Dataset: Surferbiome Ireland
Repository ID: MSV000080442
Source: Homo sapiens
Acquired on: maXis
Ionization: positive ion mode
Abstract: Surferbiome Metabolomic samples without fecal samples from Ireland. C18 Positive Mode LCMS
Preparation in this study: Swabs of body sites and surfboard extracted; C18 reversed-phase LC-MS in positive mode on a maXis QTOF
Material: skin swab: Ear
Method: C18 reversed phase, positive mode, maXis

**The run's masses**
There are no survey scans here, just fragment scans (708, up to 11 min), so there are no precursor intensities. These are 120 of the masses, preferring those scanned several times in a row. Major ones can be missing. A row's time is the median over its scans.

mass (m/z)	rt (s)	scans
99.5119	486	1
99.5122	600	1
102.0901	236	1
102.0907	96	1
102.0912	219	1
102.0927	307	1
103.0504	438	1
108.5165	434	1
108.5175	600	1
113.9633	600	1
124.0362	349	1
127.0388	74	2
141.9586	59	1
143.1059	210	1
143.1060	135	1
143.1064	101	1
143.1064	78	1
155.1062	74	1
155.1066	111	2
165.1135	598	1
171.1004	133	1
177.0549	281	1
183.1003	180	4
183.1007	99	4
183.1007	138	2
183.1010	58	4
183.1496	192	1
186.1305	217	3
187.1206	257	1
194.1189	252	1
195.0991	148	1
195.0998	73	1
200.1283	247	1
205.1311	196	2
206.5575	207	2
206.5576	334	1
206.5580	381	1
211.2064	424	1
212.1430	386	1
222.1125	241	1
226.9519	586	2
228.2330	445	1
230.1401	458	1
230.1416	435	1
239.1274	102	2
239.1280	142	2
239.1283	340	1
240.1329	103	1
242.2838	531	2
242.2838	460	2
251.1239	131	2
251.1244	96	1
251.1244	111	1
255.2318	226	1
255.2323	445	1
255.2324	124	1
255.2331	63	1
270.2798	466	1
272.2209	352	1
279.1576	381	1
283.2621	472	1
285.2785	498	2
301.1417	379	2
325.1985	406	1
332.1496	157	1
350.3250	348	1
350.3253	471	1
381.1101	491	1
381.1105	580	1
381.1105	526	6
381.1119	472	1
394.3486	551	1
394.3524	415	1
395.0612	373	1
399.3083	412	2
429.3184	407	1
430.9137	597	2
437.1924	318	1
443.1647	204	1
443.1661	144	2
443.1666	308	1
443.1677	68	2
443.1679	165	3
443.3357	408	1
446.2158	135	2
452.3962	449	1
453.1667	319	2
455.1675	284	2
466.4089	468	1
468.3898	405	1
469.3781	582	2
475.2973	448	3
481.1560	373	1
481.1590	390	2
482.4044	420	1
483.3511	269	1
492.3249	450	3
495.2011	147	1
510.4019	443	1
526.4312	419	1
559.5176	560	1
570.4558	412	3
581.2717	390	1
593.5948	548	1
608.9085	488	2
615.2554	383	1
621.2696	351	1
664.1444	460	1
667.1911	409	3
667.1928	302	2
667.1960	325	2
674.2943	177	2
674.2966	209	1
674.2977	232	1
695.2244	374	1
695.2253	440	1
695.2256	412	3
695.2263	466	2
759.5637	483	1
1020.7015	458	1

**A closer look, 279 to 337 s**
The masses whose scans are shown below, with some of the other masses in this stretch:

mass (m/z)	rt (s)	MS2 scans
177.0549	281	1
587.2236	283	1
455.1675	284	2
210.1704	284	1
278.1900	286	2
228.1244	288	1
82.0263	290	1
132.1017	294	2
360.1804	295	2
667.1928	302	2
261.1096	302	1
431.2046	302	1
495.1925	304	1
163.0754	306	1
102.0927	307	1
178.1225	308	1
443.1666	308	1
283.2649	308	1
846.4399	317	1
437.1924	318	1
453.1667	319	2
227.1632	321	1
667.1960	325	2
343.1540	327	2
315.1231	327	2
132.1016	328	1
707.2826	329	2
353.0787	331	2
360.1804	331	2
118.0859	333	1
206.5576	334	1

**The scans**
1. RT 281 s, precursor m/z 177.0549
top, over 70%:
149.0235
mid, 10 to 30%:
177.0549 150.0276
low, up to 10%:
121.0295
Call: Ion formula C10H9O3+; adduct and structure open. This scan alone may not settle the call.
Possible structures for C10H10O4 [M+H-H2O]+ (probability): 32% Monoethyl phthalate, CCOC(=O)c1ccccc1C(=O)O; 68% none of these
Peaks: 177.0549 = C10H9O3+ (precursor); 149.0235 = C8H5O3+ (C2H4 lost)

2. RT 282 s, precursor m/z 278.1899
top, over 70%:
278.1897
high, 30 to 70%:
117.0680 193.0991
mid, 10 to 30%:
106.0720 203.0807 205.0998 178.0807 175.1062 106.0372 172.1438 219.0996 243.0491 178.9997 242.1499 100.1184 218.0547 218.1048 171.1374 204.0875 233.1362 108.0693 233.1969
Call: Best ion formula, uncertain: C20H24N+. This scan alone may not settle the call. Some main peaks are unassigned, so the spectrum may be mixed.

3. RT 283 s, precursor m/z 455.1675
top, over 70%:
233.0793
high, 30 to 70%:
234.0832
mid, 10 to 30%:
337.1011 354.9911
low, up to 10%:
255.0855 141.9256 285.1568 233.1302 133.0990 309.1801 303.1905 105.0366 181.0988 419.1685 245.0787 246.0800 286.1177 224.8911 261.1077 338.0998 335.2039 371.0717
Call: Best ion formula, uncertain: C23H28NaO8+.
Peaks: 371.0717 = C17H16NaO8+ (C6H12 lost); 245.0787 = C12H14NaO4+; 233.0793 = C11H14NaO4+

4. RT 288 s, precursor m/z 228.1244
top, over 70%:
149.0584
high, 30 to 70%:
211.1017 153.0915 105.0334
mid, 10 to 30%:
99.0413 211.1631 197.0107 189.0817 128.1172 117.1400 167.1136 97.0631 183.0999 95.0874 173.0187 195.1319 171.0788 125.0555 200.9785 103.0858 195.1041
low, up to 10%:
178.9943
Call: Best ion formula, uncertain: C11H18NO4+.

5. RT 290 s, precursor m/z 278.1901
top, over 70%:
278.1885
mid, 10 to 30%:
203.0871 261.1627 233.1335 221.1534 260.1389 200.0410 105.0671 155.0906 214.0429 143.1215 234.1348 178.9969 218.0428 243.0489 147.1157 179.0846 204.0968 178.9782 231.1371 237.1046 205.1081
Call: Best ion formula, uncertain: C20H24N+. This scan alone may not settle the call. Some main peaks are unassigned, so the spectrum may be mixed.

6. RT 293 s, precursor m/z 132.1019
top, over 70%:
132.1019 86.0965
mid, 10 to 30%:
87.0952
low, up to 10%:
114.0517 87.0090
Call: Likely formula C6H13NO2 ([M+H]+, ion C6H14NO2+). Class: Carboxylic acids and derivatives.
Possible structures for C6H13NO2 [M+H]+ (probability): 26% Leucine, CC(C)CC(N)C(=O)O; 74% none of these
Peaks: 132.1019 = C6H14NO2+ (precursor); 86.0965 = C5H12N+ (CH2O2 lost)

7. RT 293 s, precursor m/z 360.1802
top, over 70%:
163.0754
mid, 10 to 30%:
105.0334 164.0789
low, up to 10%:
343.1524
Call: Ion formula C20H26NO5+; adduct and structure open. This scan alone may not settle the call.
Peaks: 343.1524 = C20H23O5+ (NH3 lost); 163.0754 = C10H11O2+ (C10H15NO3 lost); 105.0334 = C7H5O+

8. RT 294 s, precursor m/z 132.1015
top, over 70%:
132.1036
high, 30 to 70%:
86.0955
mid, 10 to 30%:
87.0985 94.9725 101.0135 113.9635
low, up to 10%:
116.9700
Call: Neutral losses: CH2O2 to 86.0955. Small ions: 86.0955 C5H12N+.

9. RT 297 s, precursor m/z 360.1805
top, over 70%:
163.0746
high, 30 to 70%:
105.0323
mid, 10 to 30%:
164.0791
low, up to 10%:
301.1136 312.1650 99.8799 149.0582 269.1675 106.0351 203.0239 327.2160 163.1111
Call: Ion formula C20H26NO5+; adduct and structure open. This scan alone may not settle the call.
Peaks: 163.1111 = C11H15O+ (C9H11NO4 lost); 163.0746 = C10H11O2+ (C10H15NO3 lost)

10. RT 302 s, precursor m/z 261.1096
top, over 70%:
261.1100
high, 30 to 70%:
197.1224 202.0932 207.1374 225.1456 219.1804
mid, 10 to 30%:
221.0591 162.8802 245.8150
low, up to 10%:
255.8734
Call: Best ion formula, uncertain: C13H18NaO4+. This scan alone may not settle the call. Some main peaks are unassigned, so the spectrum may be mixed.

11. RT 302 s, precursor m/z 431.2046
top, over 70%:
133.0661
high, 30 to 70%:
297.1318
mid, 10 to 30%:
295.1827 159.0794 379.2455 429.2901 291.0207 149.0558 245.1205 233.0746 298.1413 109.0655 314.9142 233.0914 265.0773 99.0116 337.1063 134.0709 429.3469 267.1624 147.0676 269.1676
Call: Best ion formula, uncertain: C24H31O7+. This scan alone may not settle the call. Some main peaks are unassigned, so the spectrum may be mixed.

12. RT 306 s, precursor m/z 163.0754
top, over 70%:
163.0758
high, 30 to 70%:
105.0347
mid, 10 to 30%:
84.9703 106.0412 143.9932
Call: Ion formula C10H11O2+; adduct and structure open. This scan alone may not settle the call.

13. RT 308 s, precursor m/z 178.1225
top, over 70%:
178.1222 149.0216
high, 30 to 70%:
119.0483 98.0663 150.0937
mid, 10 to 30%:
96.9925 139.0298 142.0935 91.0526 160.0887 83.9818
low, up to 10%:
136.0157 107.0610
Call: Best ion formula, uncertain: C11H16NO+. This spectrum alone may not be enough to confirm it.

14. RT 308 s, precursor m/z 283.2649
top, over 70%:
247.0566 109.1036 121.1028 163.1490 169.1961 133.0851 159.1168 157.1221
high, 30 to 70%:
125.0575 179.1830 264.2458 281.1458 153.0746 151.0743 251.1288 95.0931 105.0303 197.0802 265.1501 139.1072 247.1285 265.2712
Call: Small ions: 169.1961 C12H25+.

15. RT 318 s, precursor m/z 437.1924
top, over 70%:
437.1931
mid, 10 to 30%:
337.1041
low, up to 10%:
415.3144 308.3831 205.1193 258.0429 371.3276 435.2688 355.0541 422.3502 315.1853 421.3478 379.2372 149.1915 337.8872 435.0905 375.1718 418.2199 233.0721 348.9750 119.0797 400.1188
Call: Best ion formula, uncertain: C24H30NaO6+. This scan alone may not settle the call.

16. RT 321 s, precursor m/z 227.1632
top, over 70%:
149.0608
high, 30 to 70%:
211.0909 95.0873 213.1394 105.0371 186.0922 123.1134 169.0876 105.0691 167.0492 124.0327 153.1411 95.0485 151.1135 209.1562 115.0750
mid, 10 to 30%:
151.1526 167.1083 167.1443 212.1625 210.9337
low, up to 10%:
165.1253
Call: Best ion formula, uncertain: C13H23O3+. This spectrum alone may not be enough to confirm it. Some main peaks are unassigned, so the spectrum may be mixed.

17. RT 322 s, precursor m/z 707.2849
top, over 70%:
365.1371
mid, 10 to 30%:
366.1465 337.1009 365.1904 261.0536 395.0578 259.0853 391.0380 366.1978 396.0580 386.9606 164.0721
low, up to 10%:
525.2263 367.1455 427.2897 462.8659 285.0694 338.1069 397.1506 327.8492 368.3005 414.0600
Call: Best ion formula, uncertain: C40H44NaO10+. This ion alone may not settle the call.
Peaks: 397.1506 = C19H25O9+; 396.0580 = C22H13NaO6+•; 366.1465 = C22H22O5+•; 365.1904 = C27H25O+

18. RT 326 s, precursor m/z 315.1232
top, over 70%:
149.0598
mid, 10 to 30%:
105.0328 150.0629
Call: Likely formula C18H18O5 ([M+H]+, ion C18H19O5+). This scan alone may not settle the call.
Possible structures for C18H18O5 [M+H]+ (probability): 17% Diethylene glycol dibenzoate, O=C(OCCOCCOC(=O)c1ccccc1)c1ccccc1; 83% none of these
Peaks: 149.0598 = C9H9O2+ (C9H10O3 lost); 105.0328 = C7H5O+

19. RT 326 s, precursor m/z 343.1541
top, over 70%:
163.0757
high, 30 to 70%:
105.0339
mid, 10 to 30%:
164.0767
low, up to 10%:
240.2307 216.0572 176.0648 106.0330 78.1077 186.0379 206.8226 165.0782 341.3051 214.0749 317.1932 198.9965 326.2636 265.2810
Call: Tentatively Di(propylene glycol) dibenzoate, CC(COCC(C)OC(=O)c1ccccc1)OC(=O)c1ccccc1 or a related isomer (C20H22O5, [M+H]+). This scan alone may not settle the call.
Possible structures for C20H22O5 [M+H]+ (probability): 39% Di(propylene glycol) dibenzoate, CC(COCC(C)OC(=O)c1ccccc1)OC(=O)c1ccccc1; 7% 2-(2-benzoyloxypropoxy)propyl benzoate, CC(COC(=O)c1ccccc1)OCC(C)OC(=O)c1ccccc1; 7% 3-(3-benzoyloxypropoxy)propyl benzoate, O=C(OCCCOCCCOC(=O)c1ccccc1)c1ccccc1; 47% none of these
Peaks: 163.0757 = C10H11O2+ (C10H12O3 lost); 105.0339 = C7H5O+

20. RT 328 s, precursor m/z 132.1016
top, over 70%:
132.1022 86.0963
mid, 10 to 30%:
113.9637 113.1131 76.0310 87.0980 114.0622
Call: Tentatively Leucine, CC(C)CC(N)C(=O)O or a related isomer (C6H13NO2, [M+H]+). Class: Carboxylic acids and derivatives. This scan alone may not settle the call.
Peaks: 132.1022 = C6H14NO2+ (precursor); 86.0963 = C5H12N+ (CH2O2 lost)

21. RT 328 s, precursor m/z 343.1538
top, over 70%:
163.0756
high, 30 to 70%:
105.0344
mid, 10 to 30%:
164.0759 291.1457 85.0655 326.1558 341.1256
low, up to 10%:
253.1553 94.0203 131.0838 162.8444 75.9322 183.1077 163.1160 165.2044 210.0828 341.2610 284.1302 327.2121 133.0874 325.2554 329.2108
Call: Likely Di(propylene glycol) dibenzoate, CC(COCC(C)OC(=O)c1ccccc1)OC(=O)c1ccccc1 or a close isomer (C20H22O5, [M+H]+). Class: Benzene and substituted derivatives.
Possible structures for C20H22O5 [M+H]+ (probability): 44% Di(propylene glycol) dibenzoate, CC(COCC(C)OC(=O)c1ccccc1)OC(=O)c1ccccc1; 8% 2-(2-benzoyloxypropoxy)propyl benzoate, CC(COC(=O)c1ccccc1)OCC(C)OC(=O)c1ccccc1; 7% 3-(3-benzoyloxypropoxy)propyl benzoate, O=C(OCCCOCCCOC(=O)c1ccccc1)c1ccccc1; 41% none of these
Peaks: 163.0756 = C10H11O2+ (C10H12O3 lost); 105.0344 = C7H5O+; 85.0655 = C5H9O+

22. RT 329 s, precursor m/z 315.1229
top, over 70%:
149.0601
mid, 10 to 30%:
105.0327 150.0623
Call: Likely formula C18H18O5 ([M+H]+, ion C18H19O5+). This scan alone may not settle the call.
Possible structures for C18H18O5 [M+H]+ (probability): 17% Diethylene glycol dibenzoate, O=C(OCCOCCOC(=O)c1ccccc1)c1ccccc1; 83% none of these
Peaks: 149.0601 = C9H9O2+ (C9H10O3 lost); 105.0327 = C7H5O+

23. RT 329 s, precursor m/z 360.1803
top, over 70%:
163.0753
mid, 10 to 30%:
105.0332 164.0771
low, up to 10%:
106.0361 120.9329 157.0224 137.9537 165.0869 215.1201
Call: Tentatively Di(propylene glycol) dibenzoate, CC(COCC(C)OC(=O)c1ccccc1)OC(=O)c1ccccc1 or a related isomer (C20H22O5, [M+NH4]+). This scan alone may not settle the call.
Possible structures for C20H22O5 [M+NH4]+ (probability): 26% Di(propylene glycol) dibenzoate, CC(COCC(C)OC(=O)c1ccccc1)OC(=O)c1ccccc1; 9% 2-(2-benzoyloxypropoxy)propyl benzoate, CC(COC(=O)c1ccccc1)OCC(C)OC(=O)c1ccccc1; 8% 2-(1-benzoyloxypropan-2-yloxy)propyl benzoate, CC(COC(=O)c1ccccc1)OC(C)COC(=O)c1ccccc1; 6% 3-(3-benzoyloxypropoxy)propyl benzoate, O=C(OCCCOCCCOC(=O)c1ccccc1)c1ccccc1; 51% none of these
Peaks: 163.0753 = C10H11O2+ (C10H15NO3 lost); 105.0332 = C7H5O+

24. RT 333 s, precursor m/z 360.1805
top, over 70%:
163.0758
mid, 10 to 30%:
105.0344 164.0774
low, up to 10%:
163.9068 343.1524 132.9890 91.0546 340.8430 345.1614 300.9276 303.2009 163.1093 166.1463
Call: Tentatively Di(propylene glycol) dibenzoate, CC(COCC(C)OC(=O)c1ccccc1)OC(=O)c1ccccc1 or a related isomer (C20H22O5, [M+NH4]+). This scan alone may not settle the call.
Possible structures for C20H22O5 [M+NH4]+ (probability): 26% Di(propylene glycol) dibenzoate, CC(COCC(C)OC(=O)c1ccccc1)OC(=O)c1ccccc1; 9% 2-(2-benzoyloxypropoxy)propyl benzoate, CC(COC(=O)c1ccccc1)OCC(C)OC(=O)c1ccccc1; 8% 2-(1-benzoyloxypropan-2-yloxy)propyl benzoate, CC(COC(=O)c1ccccc1)OC(C)COC(=O)c1ccccc1; 6% 3-(3-benzoyloxypropoxy)propyl benzoate, O=C(OCCCOCCCOC(=O)c1ccccc1)c1ccccc1; 51% none of these
Peaks: 343.1524 = C20H23O5+ (NH3 lost); 163.0758 = C10H11O2+ (C10H15NO3 lost); 105.0344 = C7H5O+; 91.0546 = C7H7+

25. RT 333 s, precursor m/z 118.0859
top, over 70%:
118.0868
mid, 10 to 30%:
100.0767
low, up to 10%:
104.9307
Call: Ion formula C5H12NO2+; adduct and structure open. This scan alone may not settle the call.
Peaks: 118.0868 = C5H12NO2+ (precursor); 100.0767 = C5H10NO+ (H2O lost)

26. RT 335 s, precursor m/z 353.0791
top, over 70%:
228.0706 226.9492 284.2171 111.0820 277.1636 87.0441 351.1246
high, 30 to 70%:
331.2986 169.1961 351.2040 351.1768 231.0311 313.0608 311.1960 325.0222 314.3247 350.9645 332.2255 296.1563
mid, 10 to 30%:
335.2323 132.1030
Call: Small ions: 87.0441 C4H7O2+.

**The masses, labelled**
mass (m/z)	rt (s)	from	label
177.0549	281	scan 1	probably C10H9O3+
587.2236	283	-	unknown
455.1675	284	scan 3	tentatively C23H28NaO8+
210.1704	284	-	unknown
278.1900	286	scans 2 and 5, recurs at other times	tentatively C20H24N+ (the spectrum may be mixed) (perhaps background, or a peak's tail)
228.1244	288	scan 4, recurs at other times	tentatively C11H18NO4+ (perhaps background, or a peak's tail)
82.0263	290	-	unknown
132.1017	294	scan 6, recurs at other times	probably C6H13NO2 [M+H]+ (perhaps background, or a peak's tail)
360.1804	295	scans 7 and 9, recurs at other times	probably C20H26NO5+ (perhaps background, or a peak's tail)
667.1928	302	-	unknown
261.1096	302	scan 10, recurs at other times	tentatively C13H18NaO4+ (the spectrum may be mixed) (perhaps background, or a peak's tail)
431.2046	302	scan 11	tentatively C24H31O7+ (the spectrum may be mixed)
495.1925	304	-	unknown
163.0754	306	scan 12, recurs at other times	probably C10H11O2+ (perhaps background, or a peak's tail)
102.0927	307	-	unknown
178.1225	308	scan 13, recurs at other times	tentatively C11H16NO+ (perhaps background, or a peak's tail)
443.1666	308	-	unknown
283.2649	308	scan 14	unknown
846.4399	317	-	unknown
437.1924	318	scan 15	tentatively C24H30NaO6+
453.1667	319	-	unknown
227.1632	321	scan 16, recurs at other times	tentatively C13H23O3+ (the spectrum may be mixed) (perhaps background, or a peak's tail)
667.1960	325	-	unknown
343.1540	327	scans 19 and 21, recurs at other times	likely Di(propylene glycol) dibenzoate or an isomer, C20H22O5 [M+H]+, usually a lab contaminant (perhaps background, or a peak's tail)
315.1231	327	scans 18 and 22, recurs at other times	probably C18H18O5 [M+H]+ (perhaps background, or a peak's tail)
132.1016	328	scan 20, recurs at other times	tentatively Leucine or an isomer, C6H13NO2 [M+H]+ (perhaps background, or a peak's tail)
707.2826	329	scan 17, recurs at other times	tentatively C40H44NaO10+ (perhaps background, or a peak's tail)
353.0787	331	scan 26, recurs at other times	unknown (perhaps background, or a peak's tail)
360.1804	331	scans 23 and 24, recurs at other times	tentatively Di(propylene glycol) dibenzoate or an isomer, C20H22O5 [M+NH4]+, usually a lab contaminant (perhaps background, or a peak's tail)
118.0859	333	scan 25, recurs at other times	probably C5H12NO2+ (perhaps background, or a peak's tail)
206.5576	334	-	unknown